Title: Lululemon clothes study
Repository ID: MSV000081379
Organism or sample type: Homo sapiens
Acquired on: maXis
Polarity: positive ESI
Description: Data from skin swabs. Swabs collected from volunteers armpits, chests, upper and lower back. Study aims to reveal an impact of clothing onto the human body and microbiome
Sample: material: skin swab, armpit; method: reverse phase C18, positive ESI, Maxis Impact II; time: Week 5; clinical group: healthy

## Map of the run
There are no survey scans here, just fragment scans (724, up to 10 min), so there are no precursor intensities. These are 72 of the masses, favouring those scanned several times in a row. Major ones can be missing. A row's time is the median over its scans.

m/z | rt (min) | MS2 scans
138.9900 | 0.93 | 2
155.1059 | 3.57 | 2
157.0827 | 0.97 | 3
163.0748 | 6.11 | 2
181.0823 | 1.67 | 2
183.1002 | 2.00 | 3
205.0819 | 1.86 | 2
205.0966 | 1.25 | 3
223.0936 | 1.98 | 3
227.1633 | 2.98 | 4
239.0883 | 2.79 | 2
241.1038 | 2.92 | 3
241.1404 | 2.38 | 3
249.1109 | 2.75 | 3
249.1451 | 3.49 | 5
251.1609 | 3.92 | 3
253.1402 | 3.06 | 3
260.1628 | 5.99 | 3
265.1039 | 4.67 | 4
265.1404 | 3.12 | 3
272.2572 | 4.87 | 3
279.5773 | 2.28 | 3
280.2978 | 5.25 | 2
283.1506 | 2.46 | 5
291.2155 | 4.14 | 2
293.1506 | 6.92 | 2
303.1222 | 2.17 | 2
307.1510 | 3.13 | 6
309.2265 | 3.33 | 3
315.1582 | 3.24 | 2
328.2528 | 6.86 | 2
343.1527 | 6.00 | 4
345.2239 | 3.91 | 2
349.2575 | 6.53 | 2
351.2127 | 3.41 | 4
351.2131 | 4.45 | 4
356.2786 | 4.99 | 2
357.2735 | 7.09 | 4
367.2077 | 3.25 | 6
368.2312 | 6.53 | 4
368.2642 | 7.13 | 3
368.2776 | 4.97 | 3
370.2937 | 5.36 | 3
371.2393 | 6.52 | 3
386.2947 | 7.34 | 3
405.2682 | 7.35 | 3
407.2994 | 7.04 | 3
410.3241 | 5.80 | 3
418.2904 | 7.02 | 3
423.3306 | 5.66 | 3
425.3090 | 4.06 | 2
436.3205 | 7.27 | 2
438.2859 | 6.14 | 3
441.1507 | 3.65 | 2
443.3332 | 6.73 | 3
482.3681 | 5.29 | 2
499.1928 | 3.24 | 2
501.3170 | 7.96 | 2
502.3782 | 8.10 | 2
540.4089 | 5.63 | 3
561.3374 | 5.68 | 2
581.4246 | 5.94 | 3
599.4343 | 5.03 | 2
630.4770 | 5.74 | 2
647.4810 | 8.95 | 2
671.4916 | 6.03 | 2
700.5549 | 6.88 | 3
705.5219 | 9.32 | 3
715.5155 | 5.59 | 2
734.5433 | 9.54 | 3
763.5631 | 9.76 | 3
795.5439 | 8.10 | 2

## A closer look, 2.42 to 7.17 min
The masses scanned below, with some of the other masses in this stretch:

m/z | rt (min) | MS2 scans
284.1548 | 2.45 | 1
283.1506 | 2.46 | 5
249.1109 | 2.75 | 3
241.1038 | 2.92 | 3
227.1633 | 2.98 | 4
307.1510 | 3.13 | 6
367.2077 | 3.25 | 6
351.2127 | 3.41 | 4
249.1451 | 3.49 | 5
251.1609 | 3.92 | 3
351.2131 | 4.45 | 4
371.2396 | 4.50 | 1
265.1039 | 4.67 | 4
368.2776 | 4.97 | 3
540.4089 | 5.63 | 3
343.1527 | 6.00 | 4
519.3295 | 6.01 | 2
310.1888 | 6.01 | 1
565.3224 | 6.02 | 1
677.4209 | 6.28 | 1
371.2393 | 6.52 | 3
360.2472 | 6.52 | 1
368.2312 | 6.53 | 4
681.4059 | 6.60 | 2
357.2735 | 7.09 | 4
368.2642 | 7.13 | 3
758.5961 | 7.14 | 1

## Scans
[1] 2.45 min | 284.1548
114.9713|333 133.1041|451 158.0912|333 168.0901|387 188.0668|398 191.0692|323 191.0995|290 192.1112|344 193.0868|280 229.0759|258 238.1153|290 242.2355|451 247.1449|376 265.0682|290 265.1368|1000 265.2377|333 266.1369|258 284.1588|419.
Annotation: Losses from the precursor: C2H6O to 238.1153. Formula: undetermined. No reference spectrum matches.

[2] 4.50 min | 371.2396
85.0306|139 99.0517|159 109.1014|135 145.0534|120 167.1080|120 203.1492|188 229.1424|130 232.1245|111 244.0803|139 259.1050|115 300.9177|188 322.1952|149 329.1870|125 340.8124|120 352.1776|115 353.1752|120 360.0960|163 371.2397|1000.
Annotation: Ion formula C18H36NaO6+; adduct and structure open. This ion alone may not settle the call. Much of the strong signal is not assigned to this ion.

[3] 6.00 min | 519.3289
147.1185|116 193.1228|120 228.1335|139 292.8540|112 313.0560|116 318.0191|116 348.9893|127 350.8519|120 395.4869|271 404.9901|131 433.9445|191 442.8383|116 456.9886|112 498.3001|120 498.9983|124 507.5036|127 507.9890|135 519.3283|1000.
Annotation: Tentative composition C25H52KO8+. This ion alone may not settle the call. Much of the strong signal is not assigned to this ion.

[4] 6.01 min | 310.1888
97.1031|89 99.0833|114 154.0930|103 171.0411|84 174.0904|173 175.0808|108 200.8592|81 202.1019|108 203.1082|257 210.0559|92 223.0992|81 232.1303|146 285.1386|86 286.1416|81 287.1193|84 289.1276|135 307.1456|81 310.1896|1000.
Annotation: Small ions: 97.1031 C7H13+. Formula: undetermined. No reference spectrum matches.

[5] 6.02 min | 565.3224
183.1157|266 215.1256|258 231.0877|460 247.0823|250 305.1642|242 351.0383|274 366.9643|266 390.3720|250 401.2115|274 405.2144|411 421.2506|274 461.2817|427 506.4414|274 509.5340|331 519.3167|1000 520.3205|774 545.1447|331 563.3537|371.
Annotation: Tentative composition C26H50N2O9P+. This ion alone may not settle the call.
Annotated peaks: 519.3167 C25H48N2O7P+ (loss of CH2O2); 401.2115 C20H34O6P+; 215.1256 C11H19O4+

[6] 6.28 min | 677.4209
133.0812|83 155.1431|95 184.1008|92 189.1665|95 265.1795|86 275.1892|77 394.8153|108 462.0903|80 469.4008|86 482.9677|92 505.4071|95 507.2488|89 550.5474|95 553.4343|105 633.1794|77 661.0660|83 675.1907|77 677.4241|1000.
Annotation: Tentative composition C33H66KO11+. This ion alone may not settle the call.

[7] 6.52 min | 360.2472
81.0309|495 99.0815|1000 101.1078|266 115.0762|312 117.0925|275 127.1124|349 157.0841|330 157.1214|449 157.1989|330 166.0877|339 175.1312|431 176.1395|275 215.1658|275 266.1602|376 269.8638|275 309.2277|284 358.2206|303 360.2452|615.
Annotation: Small ions: 101.1078 C5H13N2+. Formula: undetermined. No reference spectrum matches.

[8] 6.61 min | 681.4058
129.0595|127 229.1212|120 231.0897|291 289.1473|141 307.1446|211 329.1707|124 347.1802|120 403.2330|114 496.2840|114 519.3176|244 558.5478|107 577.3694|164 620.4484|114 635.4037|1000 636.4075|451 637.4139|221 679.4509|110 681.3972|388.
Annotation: Losses from the precursor: CO2 to 637.4139, CH2O2 to 635.4037. Formula candidates: C39H57N2O8+, score 0.09. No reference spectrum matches.

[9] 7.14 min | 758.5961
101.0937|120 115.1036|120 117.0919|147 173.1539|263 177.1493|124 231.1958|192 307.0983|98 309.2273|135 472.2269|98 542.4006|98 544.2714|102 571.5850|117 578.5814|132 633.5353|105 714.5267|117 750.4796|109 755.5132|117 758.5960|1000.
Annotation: Formula candidates: C46H80NO7+, score 0.14. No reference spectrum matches.

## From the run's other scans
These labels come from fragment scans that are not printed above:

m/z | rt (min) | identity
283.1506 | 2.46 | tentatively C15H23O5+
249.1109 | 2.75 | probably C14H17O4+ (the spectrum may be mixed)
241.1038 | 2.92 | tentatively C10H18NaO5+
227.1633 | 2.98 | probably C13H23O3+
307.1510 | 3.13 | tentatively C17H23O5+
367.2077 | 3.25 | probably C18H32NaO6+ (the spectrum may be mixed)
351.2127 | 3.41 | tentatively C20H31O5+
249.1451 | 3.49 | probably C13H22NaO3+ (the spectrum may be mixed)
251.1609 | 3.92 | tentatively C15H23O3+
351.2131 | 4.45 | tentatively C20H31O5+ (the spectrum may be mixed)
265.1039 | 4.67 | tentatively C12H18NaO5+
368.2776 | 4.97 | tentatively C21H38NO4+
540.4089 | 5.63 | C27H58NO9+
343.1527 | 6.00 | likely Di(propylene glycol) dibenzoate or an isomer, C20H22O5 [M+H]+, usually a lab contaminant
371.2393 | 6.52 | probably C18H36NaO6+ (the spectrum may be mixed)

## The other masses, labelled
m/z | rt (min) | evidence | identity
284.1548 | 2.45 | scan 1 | unknown
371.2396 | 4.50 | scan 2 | probably C18H36NaO6+ (the spectrum may be mixed)
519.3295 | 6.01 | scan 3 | tentatively C25H52KO8+ (the spectrum may be mixed)
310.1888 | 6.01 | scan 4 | unknown
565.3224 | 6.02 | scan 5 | tentatively C26H50N2O9P+
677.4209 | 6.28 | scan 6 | tentatively C33H66KO11+
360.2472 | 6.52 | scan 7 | unknown
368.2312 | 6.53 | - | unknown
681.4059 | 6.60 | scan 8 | unknown
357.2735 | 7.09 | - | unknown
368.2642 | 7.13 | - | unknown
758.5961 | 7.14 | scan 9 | unknown